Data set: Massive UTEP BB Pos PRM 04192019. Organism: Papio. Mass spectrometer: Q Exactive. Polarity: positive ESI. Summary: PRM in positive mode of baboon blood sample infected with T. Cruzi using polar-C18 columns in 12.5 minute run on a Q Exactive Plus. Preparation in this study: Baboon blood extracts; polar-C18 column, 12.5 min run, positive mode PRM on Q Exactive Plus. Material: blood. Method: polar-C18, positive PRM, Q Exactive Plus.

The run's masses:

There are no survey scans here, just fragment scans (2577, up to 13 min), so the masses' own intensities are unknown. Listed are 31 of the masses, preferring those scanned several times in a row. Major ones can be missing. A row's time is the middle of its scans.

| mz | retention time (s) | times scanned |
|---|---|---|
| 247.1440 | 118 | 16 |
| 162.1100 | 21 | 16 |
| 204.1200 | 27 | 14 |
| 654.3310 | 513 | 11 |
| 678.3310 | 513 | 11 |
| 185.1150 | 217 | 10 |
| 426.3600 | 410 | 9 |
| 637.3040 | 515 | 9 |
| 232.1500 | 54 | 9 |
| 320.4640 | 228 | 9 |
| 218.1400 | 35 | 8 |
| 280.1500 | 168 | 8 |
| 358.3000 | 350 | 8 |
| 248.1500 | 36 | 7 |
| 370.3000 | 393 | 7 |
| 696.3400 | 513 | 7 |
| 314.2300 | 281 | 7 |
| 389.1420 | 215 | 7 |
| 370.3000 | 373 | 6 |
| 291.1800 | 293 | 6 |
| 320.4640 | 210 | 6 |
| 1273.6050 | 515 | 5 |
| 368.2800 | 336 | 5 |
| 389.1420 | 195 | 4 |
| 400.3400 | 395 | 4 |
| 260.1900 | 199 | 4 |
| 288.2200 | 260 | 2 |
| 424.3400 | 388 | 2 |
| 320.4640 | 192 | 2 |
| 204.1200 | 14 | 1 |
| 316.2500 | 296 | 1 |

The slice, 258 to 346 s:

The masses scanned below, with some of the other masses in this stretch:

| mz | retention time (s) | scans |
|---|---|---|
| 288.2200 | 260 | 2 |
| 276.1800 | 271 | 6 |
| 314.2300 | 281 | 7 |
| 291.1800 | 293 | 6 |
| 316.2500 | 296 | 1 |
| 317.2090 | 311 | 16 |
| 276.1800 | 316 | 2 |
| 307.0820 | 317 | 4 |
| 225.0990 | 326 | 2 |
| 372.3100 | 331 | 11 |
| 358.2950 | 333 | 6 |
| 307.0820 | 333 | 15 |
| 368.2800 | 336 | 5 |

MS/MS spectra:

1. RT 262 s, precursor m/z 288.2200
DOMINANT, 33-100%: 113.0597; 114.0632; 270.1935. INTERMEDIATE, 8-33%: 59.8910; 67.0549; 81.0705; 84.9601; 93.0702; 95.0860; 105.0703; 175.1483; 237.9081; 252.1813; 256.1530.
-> Low-mass fragments fit 95.0860 C7H11+, 81.0705 C6H9+, 67.0549 C5H7+.

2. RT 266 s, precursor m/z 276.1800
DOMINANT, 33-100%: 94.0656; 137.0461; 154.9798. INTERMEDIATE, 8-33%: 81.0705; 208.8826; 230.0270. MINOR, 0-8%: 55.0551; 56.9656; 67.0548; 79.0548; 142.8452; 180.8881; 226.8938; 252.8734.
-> Low-mass fragments fit 94.0656 C6H8N+, 81.0705 C6H9+, 67.0548 C5H7+, 55.0551 C4H7+.

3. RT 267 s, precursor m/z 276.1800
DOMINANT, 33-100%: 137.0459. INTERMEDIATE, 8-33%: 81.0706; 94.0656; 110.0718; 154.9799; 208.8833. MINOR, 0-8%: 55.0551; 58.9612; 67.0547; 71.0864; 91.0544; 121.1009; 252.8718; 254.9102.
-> Tentative composition C13H26NO5+. This spectrum alone may not be enough to confirm it.
Fragment ions:
- 137.0459 = C4H9O5+
- 121.1009 = C9H13+
- 94.0656 = C6H8N+
- 91.0544 = C7H7+
- 81.0706 = C6H9+
- 71.0864 = C5H11+
- 67.0547 = C5H7+
- 55.0551 = C4H7+

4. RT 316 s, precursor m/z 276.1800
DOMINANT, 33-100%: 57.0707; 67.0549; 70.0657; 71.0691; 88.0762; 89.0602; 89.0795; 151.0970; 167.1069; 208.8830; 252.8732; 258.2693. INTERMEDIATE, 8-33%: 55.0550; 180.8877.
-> C13H26NO5+; most likely C13H25NO5 as [M+H]+. No structure assigned. A better scan would help confirm this.
Fragment ions:
- 167.1069 = C10H15O2+
- 151.0970 = C6H15O4+
- 89.0602 = C4H9O2+
- 88.0762 = C4H10NO+
- 70.0657 = C4H8N+
- 67.0549 = C5H7+
- 57.0707 = C4H9+
- 55.0550 = C4H7+

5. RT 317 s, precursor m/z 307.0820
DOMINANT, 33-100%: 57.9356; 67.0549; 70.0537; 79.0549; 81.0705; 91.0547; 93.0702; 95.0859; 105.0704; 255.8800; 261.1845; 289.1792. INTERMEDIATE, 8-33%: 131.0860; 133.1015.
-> Low-mass fragments fit 133.1015 C10H13+, 131.0860 C10H11+, 105.0704 C8H9+, 95.0859 C7H11+, 93.0702 C7H9+, 91.0547 C7H7+, 81.0705 C6H9+, 79.0549 C6H7+, 67.0549 C5H7+. Commonly read as 91.0547 (benzyl or tropylium), though other structures fit.

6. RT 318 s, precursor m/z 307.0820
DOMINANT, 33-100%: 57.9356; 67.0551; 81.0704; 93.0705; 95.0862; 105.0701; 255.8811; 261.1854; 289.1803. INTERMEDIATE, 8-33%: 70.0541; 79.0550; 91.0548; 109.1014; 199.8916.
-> Tentative composition C15H15O7+. This spectrum alone may not be enough to confirm it.

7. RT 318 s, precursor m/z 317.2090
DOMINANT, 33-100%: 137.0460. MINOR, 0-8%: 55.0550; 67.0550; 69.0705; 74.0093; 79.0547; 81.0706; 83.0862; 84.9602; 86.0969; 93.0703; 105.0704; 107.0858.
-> The ion is C20H29O3+. A better scan would help confirm this. Much of the strong signal is not assigned to this ion.

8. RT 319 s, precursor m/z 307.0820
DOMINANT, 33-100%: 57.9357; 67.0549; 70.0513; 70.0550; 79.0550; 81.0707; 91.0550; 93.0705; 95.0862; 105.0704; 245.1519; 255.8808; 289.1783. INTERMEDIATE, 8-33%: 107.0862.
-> Tentative composition C16H11N4O3+. This spectrum alone may not be enough to confirm it.

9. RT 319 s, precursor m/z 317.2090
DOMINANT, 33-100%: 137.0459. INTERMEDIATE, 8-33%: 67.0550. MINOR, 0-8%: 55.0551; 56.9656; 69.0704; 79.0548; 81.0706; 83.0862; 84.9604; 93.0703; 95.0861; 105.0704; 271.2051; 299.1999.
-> The ion is C20H29O3+. A better scan would help confirm this. Much of the strong signal is not assigned to this ion.

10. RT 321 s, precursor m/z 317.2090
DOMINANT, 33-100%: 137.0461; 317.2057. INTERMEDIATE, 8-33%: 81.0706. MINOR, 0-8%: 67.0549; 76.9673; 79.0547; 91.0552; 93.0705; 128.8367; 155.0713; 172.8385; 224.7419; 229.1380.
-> The ion is C20H29O3+. A better scan would help confirm this. Much of the strong signal is not assigned to this ion.

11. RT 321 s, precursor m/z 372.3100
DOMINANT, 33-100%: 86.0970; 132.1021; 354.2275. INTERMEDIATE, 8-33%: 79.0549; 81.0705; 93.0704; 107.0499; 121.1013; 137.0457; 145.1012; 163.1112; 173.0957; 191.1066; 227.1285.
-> Tentative composition C21H42NO4+. A better scan would help confirm this.
Fragment ions:
- 191.1066 = C12H15O2+
- 173.0957 = C12H13O+
- 163.1112 = C11H15O+
- 145.1012 = C11H13+
- 132.1021 = C6H14NO2+
- 121.1013 = C9H13+
- 107.0499 = C7H7O+
- 93.0704 = C7H9+
- 86.0970 = C5H12N+
- 81.0705 = C6H9+
- 79.0549 = C6H7+

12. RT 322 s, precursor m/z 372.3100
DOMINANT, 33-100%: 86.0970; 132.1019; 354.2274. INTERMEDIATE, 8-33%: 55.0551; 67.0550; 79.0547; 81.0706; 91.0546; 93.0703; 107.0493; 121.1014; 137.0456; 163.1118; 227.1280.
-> Tentative composition C21H42NO4+. A better scan would help confirm this.
Fragment ions:
- 163.1118 = C11H15O+
- 132.1019 = C6H14NO2+
- 121.1014 = C9H13+
- 107.0493 = C7H7O+
- 93.0703 = C7H9+
- 91.0546 = C7H7+
- 86.0970 = C5H12N+
- 81.0706 = C6H9+
- 79.0547 = C6H7+
- 67.0550 = C5H7+
- 55.0551 = C4H7+

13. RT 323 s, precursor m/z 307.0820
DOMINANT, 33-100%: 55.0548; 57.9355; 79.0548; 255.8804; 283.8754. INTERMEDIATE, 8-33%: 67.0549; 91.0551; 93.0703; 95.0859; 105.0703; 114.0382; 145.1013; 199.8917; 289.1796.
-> Low-mass fragments fit 105.0703 C8H9+, 95.0859 C7H11+, 93.0703 C7H9+, 91.0551 C7H7+, 79.0548 C6H7+, 67.0549 C5H7+, 55.0548 C4H7+. Commonly read as 91.0551 (benzyl or tropylium), though other structures fit.

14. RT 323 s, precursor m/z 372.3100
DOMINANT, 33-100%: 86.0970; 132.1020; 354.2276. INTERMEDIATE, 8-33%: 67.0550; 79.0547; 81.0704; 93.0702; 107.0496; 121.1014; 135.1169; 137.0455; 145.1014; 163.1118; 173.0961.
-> Tentative composition C21H42NO4+. A better scan would help confirm this.
Fragment ions:
- 173.0961 = C12H13O+
- 163.1118 = C11H15O+
- 145.1014 = C11H13+
- 135.1169 = C10H15+
- 132.1020 = C6H14NO2+
- 121.1014 = C9H13+
- 107.0496 = C7H7O+
- 93.0702 = C7H9+
- 86.0970 = C5H12N+
- 81.0704 = C6H9+
- 79.0547 = C6H7+
- 67.0550 = C5H7+

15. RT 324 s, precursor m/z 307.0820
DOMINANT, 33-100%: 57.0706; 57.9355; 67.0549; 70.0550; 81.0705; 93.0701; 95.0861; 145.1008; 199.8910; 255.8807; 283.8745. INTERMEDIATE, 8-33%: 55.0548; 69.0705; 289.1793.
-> Tentative composition C16H11N4O3+. This spectrum alone may not be enough to confirm it.

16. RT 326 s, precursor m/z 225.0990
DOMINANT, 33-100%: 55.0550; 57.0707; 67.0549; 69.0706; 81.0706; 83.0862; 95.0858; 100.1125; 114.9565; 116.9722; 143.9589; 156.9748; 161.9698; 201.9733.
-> Low-mass fragments fit 100.1125 C6H14N+, 95.0858 C7H11+, 83.0862 C6H11+, 81.0706 C6H9+, 69.0706 C5H9+, 67.0549 C5H7+, 57.0707 C4H9+, 55.0550 C4H7+.

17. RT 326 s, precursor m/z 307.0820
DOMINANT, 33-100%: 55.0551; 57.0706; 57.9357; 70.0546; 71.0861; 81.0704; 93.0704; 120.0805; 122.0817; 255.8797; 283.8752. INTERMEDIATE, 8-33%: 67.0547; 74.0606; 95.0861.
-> Tentative composition C16H11N4O3+. This spectrum alone may not be enough to confirm it.

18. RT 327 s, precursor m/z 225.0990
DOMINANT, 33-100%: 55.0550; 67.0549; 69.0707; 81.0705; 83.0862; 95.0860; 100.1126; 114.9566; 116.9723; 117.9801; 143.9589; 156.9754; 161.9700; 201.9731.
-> Low-mass fragments fit 100.1126 C6H14N+, 95.0860 C7H11+, 83.0862 C6H11+, 81.0705 C6H9+, 69.0707 C5H9+, 67.0549 C5H7+, 55.0550 C4H7+.

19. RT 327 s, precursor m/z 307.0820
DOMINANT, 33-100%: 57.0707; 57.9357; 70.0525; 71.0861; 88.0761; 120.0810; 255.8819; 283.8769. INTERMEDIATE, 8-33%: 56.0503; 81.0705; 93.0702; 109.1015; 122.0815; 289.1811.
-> Low-mass fragments fit 122.0815 C4H12NO3+, 120.0810 C8H10N+, 109.1015 C8H13+, 93.0702 C7H9+, 88.0761 C4H10NO+, 81.0705 C6H9+, 71.0861 C5H11+, 57.0707 C4H9+, 56.0503 C3H6N+. Commonly read as 120.0810 (phenylalanine immonium), though other structures fit.

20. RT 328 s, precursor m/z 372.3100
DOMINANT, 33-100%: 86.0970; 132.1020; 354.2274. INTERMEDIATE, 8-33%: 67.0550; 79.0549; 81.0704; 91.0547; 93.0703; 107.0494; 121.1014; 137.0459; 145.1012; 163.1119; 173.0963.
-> Tentative composition C21H42NO4+. A better scan would help confirm this.
Fragment ions:
- 173.0963 = C12H13O+
- 163.1119 = C11H15O+
- 145.1012 = C11H13+
- 132.1020 = C6H14NO2+
- 121.1014 = C9H13+
- 107.0494 = C7H7O+
- 93.0703 = C7H9+
- 91.0547 = C7H7+
- 86.0970 = C5H12N+
- 81.0704 = C6H9+
- 79.0549 = C6H7+
- 67.0550 = C5H7+

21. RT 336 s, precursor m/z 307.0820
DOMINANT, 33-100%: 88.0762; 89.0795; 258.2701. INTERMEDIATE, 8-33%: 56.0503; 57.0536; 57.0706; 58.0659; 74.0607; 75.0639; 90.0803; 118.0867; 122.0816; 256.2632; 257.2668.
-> Low-mass fragments fit 122.0816 C4H12NO3+, 118.0867 C5H12NO2+, 88.0762 C4H10NO+, 74.0607 C3H8NO+, 58.0659 C3H8N+, 57.0706 C4H9+, 56.0503 C3H6N+.

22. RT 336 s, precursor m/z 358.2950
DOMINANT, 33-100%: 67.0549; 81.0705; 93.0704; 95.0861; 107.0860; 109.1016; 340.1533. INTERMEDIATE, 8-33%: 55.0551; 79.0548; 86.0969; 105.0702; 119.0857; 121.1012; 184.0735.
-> Tentative composition C20H40NO4+. A better scan would help confirm this.
Fragment ions:
- 121.1012 = C9H13+
- 119.0857 = C9H11+
- 109.1016 = C8H13+
- 107.0860 = C8H11+
- 105.0702 = C8H9+
- 95.0861 = C7H11+
- 93.0704 = C7H9+
- 86.0969 = C5H12N+
- 81.0705 = C6H9+
- 79.0548 = C6H7+
- 67.0549 = C5H7+
- 55.0551 = C4H7+

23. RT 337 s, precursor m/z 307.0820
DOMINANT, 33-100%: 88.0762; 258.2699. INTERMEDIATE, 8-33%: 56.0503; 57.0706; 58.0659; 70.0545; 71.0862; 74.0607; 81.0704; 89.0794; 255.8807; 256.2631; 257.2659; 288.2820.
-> Tentative composition C16H11N4O3+. This spectrum alone may not be enough to confirm it.

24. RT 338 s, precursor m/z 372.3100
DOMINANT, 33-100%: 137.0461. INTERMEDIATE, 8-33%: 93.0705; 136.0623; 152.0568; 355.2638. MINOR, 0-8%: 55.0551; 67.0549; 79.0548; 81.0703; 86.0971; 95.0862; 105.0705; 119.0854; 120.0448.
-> The ion is C21H42NO4+. A better scan would help confirm this.

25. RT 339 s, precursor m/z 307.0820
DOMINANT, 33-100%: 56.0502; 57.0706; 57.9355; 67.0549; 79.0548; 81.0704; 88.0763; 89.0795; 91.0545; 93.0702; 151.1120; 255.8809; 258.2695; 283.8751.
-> Tentative composition C15H15O7+. This spectrum alone may not be enough to confirm it.

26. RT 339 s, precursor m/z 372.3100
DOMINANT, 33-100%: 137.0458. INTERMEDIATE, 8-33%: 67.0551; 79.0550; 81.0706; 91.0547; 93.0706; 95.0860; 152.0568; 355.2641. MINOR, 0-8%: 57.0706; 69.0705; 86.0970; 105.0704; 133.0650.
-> The ion is C21H42NO4+. A better scan would help confirm this.

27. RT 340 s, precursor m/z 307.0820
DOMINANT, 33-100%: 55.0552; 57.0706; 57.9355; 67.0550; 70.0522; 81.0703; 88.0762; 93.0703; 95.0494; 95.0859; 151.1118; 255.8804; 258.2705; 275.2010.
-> Tentative composition C15H15O7+. This spectrum alone may not be enough to confirm it.

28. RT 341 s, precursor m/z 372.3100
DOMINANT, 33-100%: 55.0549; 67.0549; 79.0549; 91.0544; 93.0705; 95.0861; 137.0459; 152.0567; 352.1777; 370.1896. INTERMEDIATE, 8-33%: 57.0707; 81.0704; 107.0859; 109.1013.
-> Tentative composition C21H42NO4+.
Fragment ions:
- 109.1013 = C8H13+
- 107.0859 = C8H11+
- 95.0861 = C7H11+
- 93.0705 = C7H9+
- 91.0544 = C7H7+
- 81.0704 = C6H9+
- 79.0549 = C6H7+
- 67.0549 = C5H7+
- 57.0707 = C4H9+
- 55.0549 = C4H7+

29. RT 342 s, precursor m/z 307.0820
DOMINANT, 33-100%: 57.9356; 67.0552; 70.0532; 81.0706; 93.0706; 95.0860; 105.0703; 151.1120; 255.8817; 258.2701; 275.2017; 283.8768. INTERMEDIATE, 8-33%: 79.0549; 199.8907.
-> Tentative composition C15H15O7+. This spectrum alone may not be enough to confirm it.

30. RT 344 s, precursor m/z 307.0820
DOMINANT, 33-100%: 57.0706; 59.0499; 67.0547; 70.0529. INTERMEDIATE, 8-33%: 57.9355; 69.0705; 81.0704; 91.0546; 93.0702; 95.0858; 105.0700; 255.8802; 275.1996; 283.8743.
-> Tentative composition C16H11N4O3+. This spectrum alone may not be enough to confirm it.

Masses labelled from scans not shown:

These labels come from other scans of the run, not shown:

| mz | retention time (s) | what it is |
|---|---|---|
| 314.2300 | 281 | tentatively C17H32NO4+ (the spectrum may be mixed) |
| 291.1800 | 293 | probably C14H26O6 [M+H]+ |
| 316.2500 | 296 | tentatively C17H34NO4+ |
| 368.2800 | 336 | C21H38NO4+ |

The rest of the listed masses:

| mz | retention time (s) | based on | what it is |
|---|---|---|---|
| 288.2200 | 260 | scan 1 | unlabelled |
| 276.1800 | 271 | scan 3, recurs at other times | tentatively C13H26NO5+ (perhaps background, or a peak's tail) |
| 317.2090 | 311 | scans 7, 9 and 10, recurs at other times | probably C20H29O3+ (the spectrum may be mixed) (perhaps background, or a peak's tail) |
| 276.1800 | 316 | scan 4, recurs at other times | probably C13H25NO5 [M+H]+ (perhaps background, or a peak's tail) |
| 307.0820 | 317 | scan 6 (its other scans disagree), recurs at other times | tentatively C15H15O7+ (perhaps background, or a peak's tail) |
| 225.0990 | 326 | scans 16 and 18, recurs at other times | unlabelled (perhaps background, or a peak's tail) |
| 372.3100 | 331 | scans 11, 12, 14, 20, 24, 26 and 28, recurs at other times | tentatively C21H42NO4+ (perhaps background, or a peak's tail) |
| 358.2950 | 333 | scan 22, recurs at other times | tentatively C20H40NO4+ (perhaps background, or a peak's tail) |
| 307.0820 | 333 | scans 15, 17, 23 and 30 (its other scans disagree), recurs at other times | tentatively C16H11N4O3+ (perhaps background, or a peak's tail) |